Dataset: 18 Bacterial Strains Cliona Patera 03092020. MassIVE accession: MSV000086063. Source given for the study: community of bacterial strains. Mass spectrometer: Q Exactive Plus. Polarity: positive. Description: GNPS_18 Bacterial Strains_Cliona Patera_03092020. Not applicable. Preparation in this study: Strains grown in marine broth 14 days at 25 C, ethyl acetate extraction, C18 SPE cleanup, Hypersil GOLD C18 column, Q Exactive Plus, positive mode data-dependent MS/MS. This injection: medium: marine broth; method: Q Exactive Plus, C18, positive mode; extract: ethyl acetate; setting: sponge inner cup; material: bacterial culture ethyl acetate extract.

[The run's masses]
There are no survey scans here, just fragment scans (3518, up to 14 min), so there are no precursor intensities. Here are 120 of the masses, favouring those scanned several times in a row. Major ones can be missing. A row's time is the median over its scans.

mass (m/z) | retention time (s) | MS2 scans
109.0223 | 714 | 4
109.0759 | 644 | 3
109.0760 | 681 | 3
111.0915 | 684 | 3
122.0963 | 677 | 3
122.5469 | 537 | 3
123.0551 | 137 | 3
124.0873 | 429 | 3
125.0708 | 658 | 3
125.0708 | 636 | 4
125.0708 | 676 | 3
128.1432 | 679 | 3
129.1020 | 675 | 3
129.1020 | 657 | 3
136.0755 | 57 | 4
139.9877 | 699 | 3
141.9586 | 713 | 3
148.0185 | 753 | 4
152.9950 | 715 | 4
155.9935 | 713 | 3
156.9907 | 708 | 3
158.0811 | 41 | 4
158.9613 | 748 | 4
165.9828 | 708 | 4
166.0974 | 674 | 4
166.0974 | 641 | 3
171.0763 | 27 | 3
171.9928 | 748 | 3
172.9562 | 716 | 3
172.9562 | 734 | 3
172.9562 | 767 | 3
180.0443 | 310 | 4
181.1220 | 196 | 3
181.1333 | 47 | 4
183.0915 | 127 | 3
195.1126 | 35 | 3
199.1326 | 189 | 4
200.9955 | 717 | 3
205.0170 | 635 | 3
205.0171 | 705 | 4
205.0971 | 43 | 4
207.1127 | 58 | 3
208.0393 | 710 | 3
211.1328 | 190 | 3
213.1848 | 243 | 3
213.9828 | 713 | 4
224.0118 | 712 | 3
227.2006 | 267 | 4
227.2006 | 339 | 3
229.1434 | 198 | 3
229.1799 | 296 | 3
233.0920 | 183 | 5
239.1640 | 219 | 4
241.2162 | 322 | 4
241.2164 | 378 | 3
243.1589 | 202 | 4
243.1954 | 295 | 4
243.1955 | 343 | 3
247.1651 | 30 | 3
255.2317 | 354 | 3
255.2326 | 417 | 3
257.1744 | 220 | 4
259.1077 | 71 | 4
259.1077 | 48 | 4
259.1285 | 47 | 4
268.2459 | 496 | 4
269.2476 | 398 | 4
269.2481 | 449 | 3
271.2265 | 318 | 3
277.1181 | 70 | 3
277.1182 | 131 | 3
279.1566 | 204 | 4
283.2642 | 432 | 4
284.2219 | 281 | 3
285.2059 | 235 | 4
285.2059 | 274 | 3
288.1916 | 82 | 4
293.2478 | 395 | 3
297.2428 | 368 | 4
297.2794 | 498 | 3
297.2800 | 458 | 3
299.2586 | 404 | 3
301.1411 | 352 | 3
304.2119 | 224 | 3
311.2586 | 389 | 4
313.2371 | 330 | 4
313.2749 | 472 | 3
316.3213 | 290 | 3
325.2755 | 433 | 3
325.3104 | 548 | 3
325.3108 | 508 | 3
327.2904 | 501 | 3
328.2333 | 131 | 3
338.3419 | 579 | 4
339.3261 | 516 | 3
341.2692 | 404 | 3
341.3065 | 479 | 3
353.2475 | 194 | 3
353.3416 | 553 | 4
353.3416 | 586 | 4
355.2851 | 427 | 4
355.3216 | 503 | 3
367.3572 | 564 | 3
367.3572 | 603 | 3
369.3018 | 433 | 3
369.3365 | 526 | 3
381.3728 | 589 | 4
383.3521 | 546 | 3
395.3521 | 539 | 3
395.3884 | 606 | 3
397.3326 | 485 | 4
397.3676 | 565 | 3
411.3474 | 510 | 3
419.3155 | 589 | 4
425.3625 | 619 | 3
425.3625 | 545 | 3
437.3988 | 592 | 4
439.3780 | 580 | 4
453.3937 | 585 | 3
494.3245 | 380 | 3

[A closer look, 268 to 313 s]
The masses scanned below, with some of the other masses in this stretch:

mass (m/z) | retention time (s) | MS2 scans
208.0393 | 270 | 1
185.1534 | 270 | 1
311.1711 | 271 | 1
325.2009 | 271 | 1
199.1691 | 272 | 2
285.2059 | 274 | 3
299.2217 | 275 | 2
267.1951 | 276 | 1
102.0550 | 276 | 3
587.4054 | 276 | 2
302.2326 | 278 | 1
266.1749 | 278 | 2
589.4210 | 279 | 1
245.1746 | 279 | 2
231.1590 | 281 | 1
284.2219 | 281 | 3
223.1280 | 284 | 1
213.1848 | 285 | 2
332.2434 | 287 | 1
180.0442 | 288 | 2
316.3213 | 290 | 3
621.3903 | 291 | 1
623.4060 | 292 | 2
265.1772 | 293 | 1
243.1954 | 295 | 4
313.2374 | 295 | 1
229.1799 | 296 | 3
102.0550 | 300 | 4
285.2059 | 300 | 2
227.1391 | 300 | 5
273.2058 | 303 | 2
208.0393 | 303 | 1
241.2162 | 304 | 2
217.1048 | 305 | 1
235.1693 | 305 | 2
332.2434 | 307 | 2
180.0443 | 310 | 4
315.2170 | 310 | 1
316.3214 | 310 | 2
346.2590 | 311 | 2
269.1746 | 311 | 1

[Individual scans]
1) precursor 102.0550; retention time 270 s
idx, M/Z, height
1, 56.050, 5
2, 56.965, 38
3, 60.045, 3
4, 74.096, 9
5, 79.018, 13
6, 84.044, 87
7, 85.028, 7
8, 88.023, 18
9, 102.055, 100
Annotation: Likely formula C4H7NO2 ([M+H]+, ion C4H8NO2+).
Structure candidates, most likely first: 3-iminobutanoic acid, CC(=N)CC(=O)O as [M+H]+: 0.06; .gamma.-Amino-.beta.-hydroxybutyric acid, NCC(O)CC(=O)O as [M+H-H2O]+: 0.05; O=C1CC(O)CN1 as [M+H]+: 0.04; not listed: 0.85
Peak assignments: 102.055: C4H8NO2+ precursor; 85.028: C4H5O2+; 84.044: C4H6NO+; 60.045: C2H6NO+; 56.050: C3H6N+

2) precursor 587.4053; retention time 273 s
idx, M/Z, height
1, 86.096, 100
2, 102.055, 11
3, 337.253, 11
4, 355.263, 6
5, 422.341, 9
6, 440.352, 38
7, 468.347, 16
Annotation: Ion formula C34H55N2O6+; adduct and structure open.
Peak assignments: 468.347: C30H46NO3+; 440.352: C29H46NO2+; 422.341: C29H44NO+; 355.263: C24H35O2+; 337.253: C24H33O+; 102.055: C4H8NO2+; 86.096: C5H12N+

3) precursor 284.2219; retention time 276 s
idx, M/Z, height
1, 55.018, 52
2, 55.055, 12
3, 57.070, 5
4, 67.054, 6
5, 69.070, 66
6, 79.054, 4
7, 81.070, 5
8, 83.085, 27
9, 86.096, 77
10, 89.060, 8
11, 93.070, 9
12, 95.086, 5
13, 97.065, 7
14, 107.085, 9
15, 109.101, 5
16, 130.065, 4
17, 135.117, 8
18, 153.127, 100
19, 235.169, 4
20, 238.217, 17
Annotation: Likely formula C16H29NO3 ([M+H]+, ion C16H30NO3+).
Peak assignments: 238.217: C15H28NO+; 235.169: C15H23O2+; 153.127: C10H17O+; 135.117: C10H15+; 130.065: C9H8N+; 109.101: C8H13+; 107.085: C8H11+; 97.065: C6H9O+; 95.086: C7H11+; 93.070: C7H9+; 86.096: C5H12N+; 83.085: C6H11+; 81.070: C6H9+; 79.054: C6H7+; 69.070: C5H9+; 67.054: C5H7+; 57.070: C4H9+; 55.055: C4H7+; 55.018: C3H3O+

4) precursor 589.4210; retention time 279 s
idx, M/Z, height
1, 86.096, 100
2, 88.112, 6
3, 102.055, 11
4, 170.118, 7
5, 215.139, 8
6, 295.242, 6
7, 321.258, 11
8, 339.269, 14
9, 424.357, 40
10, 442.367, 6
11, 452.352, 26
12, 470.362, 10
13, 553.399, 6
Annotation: Ion formula C34H57N2O6+; adduct and structure open. Class: Steroids and steroid derivatives.
Peak assignments: 553.399: C34H53N2O4+; 470.362: C30H48NO3+; 452.352: C30H46NO2+; 442.367: C29H48NO2+; 424.357: C29H46NO+; 339.269: C24H35O+; 321.258: C24H33+; 295.242: C22H31+; 215.139: C10H19N2O3+; 170.118: C9H16NO2+; 102.055: C4H8NO2+; 88.112: C5H14N+; 86.096: C5H12N+

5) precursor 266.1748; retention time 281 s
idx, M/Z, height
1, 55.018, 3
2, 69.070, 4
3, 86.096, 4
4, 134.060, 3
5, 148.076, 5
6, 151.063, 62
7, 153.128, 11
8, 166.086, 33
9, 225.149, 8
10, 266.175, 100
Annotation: Likely formula C15H23NO3 ([M+H]+, ion C15H24NO3+).
Structure candidates for C15H23NO3 [M+H]+, most likely first: 2-butoxyethyl 4-(dimethylamino)benzoate, CCCCOCCOC(=O)c1ccc(N(C)C)cc1: 0.46; 6-hydroxyhexyl 4-(dimethylamino)benzoate, CN(C)c1ccc(C(=O)OCCCCCCO)cc1: 0.23; not listed: 0.31
Peak assignments: 266.175: C15H24NO3+ precursor; 225.149: C13H21O3+; 166.086: C9H12NO2+; 153.128: C10H17O+; 151.063: C8H9NO2+•; 148.076: C9H10NO+; 134.060: C8H8NO+; 86.096: C5H12N+; 69.070: C5H9+; 55.018: C3H3O+

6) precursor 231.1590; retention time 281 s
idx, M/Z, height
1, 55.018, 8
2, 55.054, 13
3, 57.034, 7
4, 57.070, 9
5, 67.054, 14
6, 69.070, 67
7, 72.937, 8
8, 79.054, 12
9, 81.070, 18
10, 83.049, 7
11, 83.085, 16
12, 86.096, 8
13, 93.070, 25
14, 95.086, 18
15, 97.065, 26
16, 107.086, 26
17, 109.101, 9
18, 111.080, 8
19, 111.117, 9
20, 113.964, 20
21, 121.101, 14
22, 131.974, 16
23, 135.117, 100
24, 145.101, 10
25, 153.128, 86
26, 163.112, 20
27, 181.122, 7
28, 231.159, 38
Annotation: Ion formula C12H23O4+; adduct and structure open.
Peak assignments: 231.159: C12H23O4+ precursor; 181.122: C11H17O2+; 163.112: C11H15O+; 153.128: C10H17O+; 145.101: C11H13+; 135.117: C10H15+; 121.101: C9H13+; 111.117: C8H15+; 111.080: C7H11O+; 109.101: C8H13+; 107.086: C8H11+; 97.065: C6H9O+; 95.086: C7H11+; 93.070: C7H9+; 83.085: C6H11+; 83.049: C5H7O+; 81.070: C6H9+; 79.054: C6H7+; 69.070: C5H9+; 67.054: C5H7+; 57.070: C4H9+; 57.034: C3H5O+; 55.054: C4H7+; 55.018: C3H3O+

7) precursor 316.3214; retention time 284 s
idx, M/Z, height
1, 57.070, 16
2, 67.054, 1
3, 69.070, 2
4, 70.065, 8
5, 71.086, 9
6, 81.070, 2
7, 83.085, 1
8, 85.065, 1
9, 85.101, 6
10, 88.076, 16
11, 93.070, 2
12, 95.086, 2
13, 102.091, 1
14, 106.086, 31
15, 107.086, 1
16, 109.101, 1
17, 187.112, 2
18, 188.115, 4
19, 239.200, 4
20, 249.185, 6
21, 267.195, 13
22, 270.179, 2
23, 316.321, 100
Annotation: Ion formula C19H42NO2+; adduct and structure open.
Peak assignments: 316.321: C19H42NO2+ precursor; 109.101: C8H13+; 107.086: C8H11+; 95.086: C7H11+; 93.070: C7H9+; 85.101: C6H13+; 85.065: C5H9O+; 83.085: C6H11+; 81.070: C6H9+; 71.086: C5H11+; 69.070: C5H9+; 67.054: C5H7+; 57.070: C4H9+

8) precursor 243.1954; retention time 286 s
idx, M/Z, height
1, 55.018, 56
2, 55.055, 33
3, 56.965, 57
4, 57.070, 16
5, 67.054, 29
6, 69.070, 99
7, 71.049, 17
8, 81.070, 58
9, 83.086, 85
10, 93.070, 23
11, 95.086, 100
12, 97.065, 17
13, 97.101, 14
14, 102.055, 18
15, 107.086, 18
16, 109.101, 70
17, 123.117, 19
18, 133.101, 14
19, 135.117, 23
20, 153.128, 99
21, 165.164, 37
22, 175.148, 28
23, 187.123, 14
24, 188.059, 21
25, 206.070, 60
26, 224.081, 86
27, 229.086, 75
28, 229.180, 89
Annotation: Likely formula C14H26O3 ([M+H]+, ion C14H27O3+). This scan alone may not settle the call.
Peak assignments: 229.180: C13H25O3+; 175.148: C13H19+; 165.164: C12H21+; 153.128: C10H17O+; 133.101: C10H13+; 123.117: C9H15+; 109.101: C8H13+; 107.086: C8H11+; 97.101: C7H13+; 97.065: C6H9O+; 95.086: C7H11+; 93.070: C7H9+; 83.086: C6H11+; 81.070: C6H9+; 71.049: C4H7O+; 69.070: C5H9+; 67.054: C5H7+; 57.070: C4H9+; 55.055: C4H7+; 55.018: C3H3O+

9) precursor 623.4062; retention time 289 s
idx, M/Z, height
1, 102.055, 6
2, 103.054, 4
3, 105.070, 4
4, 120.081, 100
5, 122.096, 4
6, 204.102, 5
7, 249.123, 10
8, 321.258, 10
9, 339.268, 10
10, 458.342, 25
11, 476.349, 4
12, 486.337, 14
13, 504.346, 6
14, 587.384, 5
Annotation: Ion formula C37H55N2O6+; adduct and structure open.
Peak assignments: 587.384: C37H51N2O4+; 504.346: C33H46NO3+; 486.337: C33H44NO2+; 458.342: C32H44NO+; 339.268: C24H35O+; 321.258: C24H33+; 249.123: C13H17N2O3+; 204.102: C12H14NO2+; 122.096: C8H12N+; 120.081: C8H10N+; 105.070: C8H9+; 103.054: C8H7+; 102.055: C4H8NO2+

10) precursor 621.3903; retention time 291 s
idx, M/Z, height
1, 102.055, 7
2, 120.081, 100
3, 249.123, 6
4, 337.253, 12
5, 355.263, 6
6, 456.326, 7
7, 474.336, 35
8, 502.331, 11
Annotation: Ion formula C37H53N2O6+; adduct and structure open.
Peak assignments: 502.331: C33H44NO3+; 474.336: C32H44NO2+; 456.326: C32H42NO+; 355.263: C24H35O2+; 337.253: C24H33O+; 249.123: C13H17N2O3+; 120.081: C8H10N+; 102.055: C4H8NO2+

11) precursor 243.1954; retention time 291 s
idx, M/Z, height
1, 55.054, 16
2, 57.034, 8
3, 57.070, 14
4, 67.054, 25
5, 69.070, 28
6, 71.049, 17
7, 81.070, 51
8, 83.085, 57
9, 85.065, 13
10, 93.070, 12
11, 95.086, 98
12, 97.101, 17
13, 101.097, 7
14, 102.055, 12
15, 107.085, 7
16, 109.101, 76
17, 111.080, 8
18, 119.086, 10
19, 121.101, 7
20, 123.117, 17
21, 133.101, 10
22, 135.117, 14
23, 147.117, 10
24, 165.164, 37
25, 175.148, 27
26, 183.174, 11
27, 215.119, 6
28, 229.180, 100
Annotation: Likely formula C14H26O3 ([M+H]+, ion C14H27O3+).
Structure candidates for C14H26O3 [M+H]+, most likely first: methyl 11-oxotridecanoate, CCC(=O)CCCCCCCCCC(=O)OC: 0.14; not listed: 0.86
Peak assignments: 229.180: C13H25O3+; 183.174: C12H23O+; 175.148: C13H19+; 165.164: C12H21+; 147.117: C11H15+; 133.101: C10H13+; 123.117: C9H15+; 121.101: C9H13+; 119.086: C9H11+; 111.080: C7H11O+; 109.101: C8H13+; 107.085: C8H11+; 101.097: C6H13O+; 97.101: C7H13+; 95.086: C7H11+; 93.070: C7H9+; 85.065: C5H9O+; 83.085: C6H11+; 81.070: C6H9+; 71.049: C4H7O+; 69.070: C5H9+; 67.054: C5H7+; 57.070: C4H9+; 57.034: C3H5O+; 55.054: C4H7+

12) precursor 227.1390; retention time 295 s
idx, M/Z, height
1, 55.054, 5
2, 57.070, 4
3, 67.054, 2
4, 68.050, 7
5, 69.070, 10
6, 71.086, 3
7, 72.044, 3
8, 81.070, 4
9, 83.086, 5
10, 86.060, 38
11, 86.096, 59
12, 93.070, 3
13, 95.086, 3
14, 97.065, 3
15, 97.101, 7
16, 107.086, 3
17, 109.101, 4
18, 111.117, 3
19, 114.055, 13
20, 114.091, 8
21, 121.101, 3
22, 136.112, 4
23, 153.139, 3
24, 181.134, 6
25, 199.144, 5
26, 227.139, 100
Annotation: [M+H]+ of C11H18N2O3. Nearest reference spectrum cyclo(L-Leu-L-4-Hyp), CC(C)CC1NC(=O)C2CC(O)CN2C1=O; the fit is partial, so an isomer is as likely.
Peak assignments: 227.139: C11H19N2O3+ precursor; 199.144: C10H19N2O2+; 181.134: C10H17N2O+; 153.139: C9H17N2+; 136.112: C9H14N+; 114.091: C6H12NO+; 114.055: C5H8NO2+; 86.096: C5H12N+; 86.060: C4H8NO+; 68.050: C4H6N+

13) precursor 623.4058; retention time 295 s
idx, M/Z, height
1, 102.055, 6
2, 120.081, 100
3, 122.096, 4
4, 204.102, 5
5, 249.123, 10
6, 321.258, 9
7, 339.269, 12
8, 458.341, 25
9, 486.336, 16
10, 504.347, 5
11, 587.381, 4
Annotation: Ion formula C37H55N2O6+; adduct and structure open.
Peak assignments: 504.347: C33H46NO3+; 486.336: C33H44NO2+; 458.341: C32H44NO+; 339.269: C24H35O+; 321.258: C24H33+; 249.123: C13H17N2O3+; 204.102: C12H14NO2+; 122.096: C8H12N+; 120.081: C8H10N+; 102.055: C4H8NO2+

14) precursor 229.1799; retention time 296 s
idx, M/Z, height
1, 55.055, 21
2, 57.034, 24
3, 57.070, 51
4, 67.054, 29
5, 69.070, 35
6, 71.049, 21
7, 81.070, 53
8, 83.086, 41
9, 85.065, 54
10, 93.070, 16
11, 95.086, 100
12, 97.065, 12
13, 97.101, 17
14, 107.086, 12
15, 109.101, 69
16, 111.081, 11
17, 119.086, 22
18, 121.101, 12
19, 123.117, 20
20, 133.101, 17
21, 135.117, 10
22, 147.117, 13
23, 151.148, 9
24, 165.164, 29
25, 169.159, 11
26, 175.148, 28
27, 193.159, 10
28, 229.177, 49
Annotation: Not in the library, but it fragments like 12-Hydroxy lauric acid (O=C(O)CCCCCCCCCCCO) offset by +12.0000 = +C. Formula C13H24O3, [M+H]+. The formula is firmer than the structure.
Peak assignments: 229.177: C13H25O3+ precursor; 193.159: C13H21O+; 175.148: C13H19+; 151.148: C11H19+; 147.117: C11H15+; 135.117: C10H15+; 133.101: C10H13+; 123.117: C9H15+; 121.101: C9H13+; 119.086: C9H11+; 111.081: C7H11O+; 109.101: C8H13+; 107.086: C8H11+; 97.101: C7H13+; 97.065: C6H9O+; 95.086: C7H11+; 93.070: C7H9+; 85.065: C5H9O+; 83.086: C6H11+; 81.070: C6H9+; 71.049: C4H7O+; 69.070: C5H9+; 67.054: C5H7+; 57.070: C4H9+; 57.034: C3H5O+; 55.055: C4H7+

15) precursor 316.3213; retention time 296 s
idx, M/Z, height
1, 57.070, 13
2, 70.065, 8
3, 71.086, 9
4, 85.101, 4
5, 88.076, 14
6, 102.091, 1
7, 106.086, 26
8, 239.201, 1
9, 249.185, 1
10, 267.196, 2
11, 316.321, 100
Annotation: Ion formula C19H42NO2+; adduct and structure open.
Peak assignments: 316.321: C19H42NO2+ precursor; 85.101: C6H13+; 71.086: C5H11+; 57.070: C4H9+

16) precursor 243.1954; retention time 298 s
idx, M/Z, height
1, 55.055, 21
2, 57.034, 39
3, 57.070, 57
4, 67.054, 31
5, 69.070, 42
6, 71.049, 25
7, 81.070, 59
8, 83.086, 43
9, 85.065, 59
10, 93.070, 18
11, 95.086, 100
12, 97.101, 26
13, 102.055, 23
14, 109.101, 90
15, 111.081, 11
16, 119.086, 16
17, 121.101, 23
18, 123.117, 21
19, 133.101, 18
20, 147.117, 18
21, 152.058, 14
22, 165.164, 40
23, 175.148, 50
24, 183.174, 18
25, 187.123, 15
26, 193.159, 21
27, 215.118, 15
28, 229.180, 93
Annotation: Likely formula C14H26O3 ([M+H]+, ion C14H27O3+).
Structure candidates for C14H26O3 [M+H]+, most likely first: methyl 11-oxotridecanoate, CCC(=O)CCCCCCCCCC(=O)OC: 0.14; not listed: 0.86
Peak assignments: 229.180: C13H25O3+; 193.159: C13H21O+; 183.174: C12H23O+; 175.148: C13H19+; 165.164: C12H21+; 147.117: C11H15+; 133.101: C10H13+; 123.117: C9H15+; 121.101: C9H13+; 119.086: C9H11+; 111.081: C7H11O+; 109.101: C8H13+; 97.101: C7H13+; 95.086: C7H11+; 93.070: C7H9+; 85.065: C5H9O+; 83.086: C6H11+; 81.070: C6H9+; 71.049: C4H7O+; 69.070: C5H9+; 67.054: C5H7+; 57.070: C4H9+; 57.034: C3H5O+; 55.055: C4H7+

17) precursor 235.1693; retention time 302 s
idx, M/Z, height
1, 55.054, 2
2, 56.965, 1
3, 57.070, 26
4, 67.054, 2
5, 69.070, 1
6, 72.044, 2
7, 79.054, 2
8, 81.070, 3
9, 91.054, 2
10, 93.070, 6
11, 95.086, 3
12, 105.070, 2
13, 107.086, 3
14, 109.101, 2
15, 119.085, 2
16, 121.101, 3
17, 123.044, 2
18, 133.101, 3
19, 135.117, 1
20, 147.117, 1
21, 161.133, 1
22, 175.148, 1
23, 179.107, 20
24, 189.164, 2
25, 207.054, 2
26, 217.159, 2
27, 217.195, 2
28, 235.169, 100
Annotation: Ion formula C15H23O2+; adduct and structure open.
Peak assignments: 235.169: C15H23O2+ precursor; 217.159: C15H21O+; 189.164: C14H21+; 179.107: C11H15O2+; 175.148: C13H19+; 161.133: C12H17+; 147.117: C11H15+; 135.117: C10H15+; 133.101: C10H13+; 123.044: C7H7O2+; 121.101: C9H13+; 119.085: C9H11+; 109.101: C8H13+; 107.086: C8H11+; 105.070: C8H9+; 95.086: C7H11+; 93.070: C7H9+; 91.054: C7H7+; 81.070: C6H9+; 79.054: C6H7+; 69.070: C5H9+; 67.054: C5H7+; 57.070: C4H9+; 55.054: C4H7+

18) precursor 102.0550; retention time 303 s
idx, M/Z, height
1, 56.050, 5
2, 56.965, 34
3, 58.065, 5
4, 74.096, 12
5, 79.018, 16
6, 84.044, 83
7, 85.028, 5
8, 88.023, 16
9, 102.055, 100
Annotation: Ion formula C4H8NO2+; adduct and structure open.
Peak assignments: 102.055: C4H8NO2+ precursor; 85.028: C4H5O2+; 84.044: C4H6NO+; 58.065: C3H8N+; 56.050: C3H6N+

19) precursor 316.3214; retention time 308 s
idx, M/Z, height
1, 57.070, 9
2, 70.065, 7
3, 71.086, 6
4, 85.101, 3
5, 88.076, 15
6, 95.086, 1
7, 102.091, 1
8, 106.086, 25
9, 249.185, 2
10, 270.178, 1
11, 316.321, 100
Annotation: Ion formula C19H42NO2+; adduct and structure open.
Peak assignments: 316.321: C19H42NO2+ precursor; 95.086: C7H11+; 85.101: C6H13+; 71.086: C5H11+; 57.070: C4H9+

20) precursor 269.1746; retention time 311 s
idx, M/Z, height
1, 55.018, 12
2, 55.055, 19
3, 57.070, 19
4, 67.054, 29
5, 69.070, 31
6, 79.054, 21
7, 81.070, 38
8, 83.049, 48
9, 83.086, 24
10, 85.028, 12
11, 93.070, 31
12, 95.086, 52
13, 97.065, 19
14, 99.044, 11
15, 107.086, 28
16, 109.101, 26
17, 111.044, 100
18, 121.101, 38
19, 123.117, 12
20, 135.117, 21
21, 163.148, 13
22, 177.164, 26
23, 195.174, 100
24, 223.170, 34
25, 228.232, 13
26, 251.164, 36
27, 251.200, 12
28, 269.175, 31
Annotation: Ion formula C15H25O4+; adduct and structure open.
Peak assignments: 269.175: C15H25O4+ precursor; 251.164: C15H23O3+; 223.170: C14H23O2+; 195.174: C13H23O+; 177.164: C13H21+; 163.148: C12H19+; 135.117: C10H15+; 123.117: C9H15+; 121.101: C9H13+; 111.044: C6H7O2+; 109.101: C8H13+; 107.086: C8H11+; 99.044: C5H7O2+; 97.065: C6H9O+; 95.086: C7H11+; 93.070: C7H9+; 85.028: C4H5O2+; 83.086: C6H11+; 83.049: C5H7O+; 81.070: C6H9+; 79.054: C6H7+; 69.070: C5H9+; 67.054: C5H7+; 57.070: C4H9+; 55.055: C4H7+; 55.018: C3H3O+

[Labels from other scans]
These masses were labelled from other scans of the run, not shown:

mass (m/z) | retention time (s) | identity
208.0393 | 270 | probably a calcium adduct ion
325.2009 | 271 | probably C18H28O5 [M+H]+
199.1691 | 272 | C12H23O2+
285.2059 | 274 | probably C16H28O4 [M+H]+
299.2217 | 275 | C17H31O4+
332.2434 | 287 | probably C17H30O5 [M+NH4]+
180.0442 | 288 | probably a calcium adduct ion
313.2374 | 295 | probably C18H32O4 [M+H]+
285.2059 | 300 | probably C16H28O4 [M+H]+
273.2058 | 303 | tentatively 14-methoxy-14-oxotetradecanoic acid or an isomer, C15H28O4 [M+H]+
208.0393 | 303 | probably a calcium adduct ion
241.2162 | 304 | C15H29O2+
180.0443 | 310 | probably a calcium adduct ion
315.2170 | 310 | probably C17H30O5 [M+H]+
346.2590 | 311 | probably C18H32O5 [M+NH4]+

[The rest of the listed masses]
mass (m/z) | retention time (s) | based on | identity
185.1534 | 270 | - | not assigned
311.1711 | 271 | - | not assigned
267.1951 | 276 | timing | probably [M+H-H2O]+ of the molecule that gives 285.2059 (C16H28O4)
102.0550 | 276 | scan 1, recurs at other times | probably C4H7NO2 [M+H]+ (perhaps background, or a peak's tail)
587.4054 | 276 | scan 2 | C34H55N2O6+
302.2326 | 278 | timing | probably [M+NH4]+ of the molecule that gives 285.2059 (C16H28O4)
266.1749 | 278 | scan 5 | probably C15H23NO3 [M+H]+
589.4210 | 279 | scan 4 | C34H57N2O6+
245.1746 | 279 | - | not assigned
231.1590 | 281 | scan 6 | C12H23O4+
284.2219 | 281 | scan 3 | probably C16H29NO3 [M+H]+
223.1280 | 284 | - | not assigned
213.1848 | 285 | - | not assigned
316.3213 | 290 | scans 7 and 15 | C19H42NO2+
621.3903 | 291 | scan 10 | C37H53N2O6+
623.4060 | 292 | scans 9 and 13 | C37H55N2O6+
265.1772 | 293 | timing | probably [M+Na]+ of the molecule that gives 243.1954 (C14H26O3)
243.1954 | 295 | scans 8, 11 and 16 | probably C14H26O3 [M+H]+
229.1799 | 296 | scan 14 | probably C13H24O3 [M+H]+
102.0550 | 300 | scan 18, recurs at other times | C4H8NO2+ (perhaps background, or a peak's tail)
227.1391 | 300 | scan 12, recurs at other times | tentatively cyclo(L-Leu-L-4-Hyp) or an isomer, C11H18N2O3 [M+H]+ (perhaps background, or a peak's tail)
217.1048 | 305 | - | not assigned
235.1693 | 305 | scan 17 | C15H23O2+
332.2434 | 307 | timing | probably [M+NH4]+ of the molecule that gives 315.2170 (C17H30O5)
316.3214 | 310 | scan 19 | C19H42NO2+
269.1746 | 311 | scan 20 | C15H25O4+

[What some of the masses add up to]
- At 274 s, 3 masses probably come from one molecule, C16H28O4: 285.2059 [M+H]+, 302.2326 [M+NH4]+ and 267.1951 [M+H-H2O]+.
- At 295 s, 2 masses probably come from one molecule, C14H26O3: 243.1954 [M+H]+ and 265.1772 [M+Na]+.
- At 310 s, 2 masses probably come from one molecule, C17H30O5: 315.2170 [M+H]+ and 332.2434 [M+NH4]+.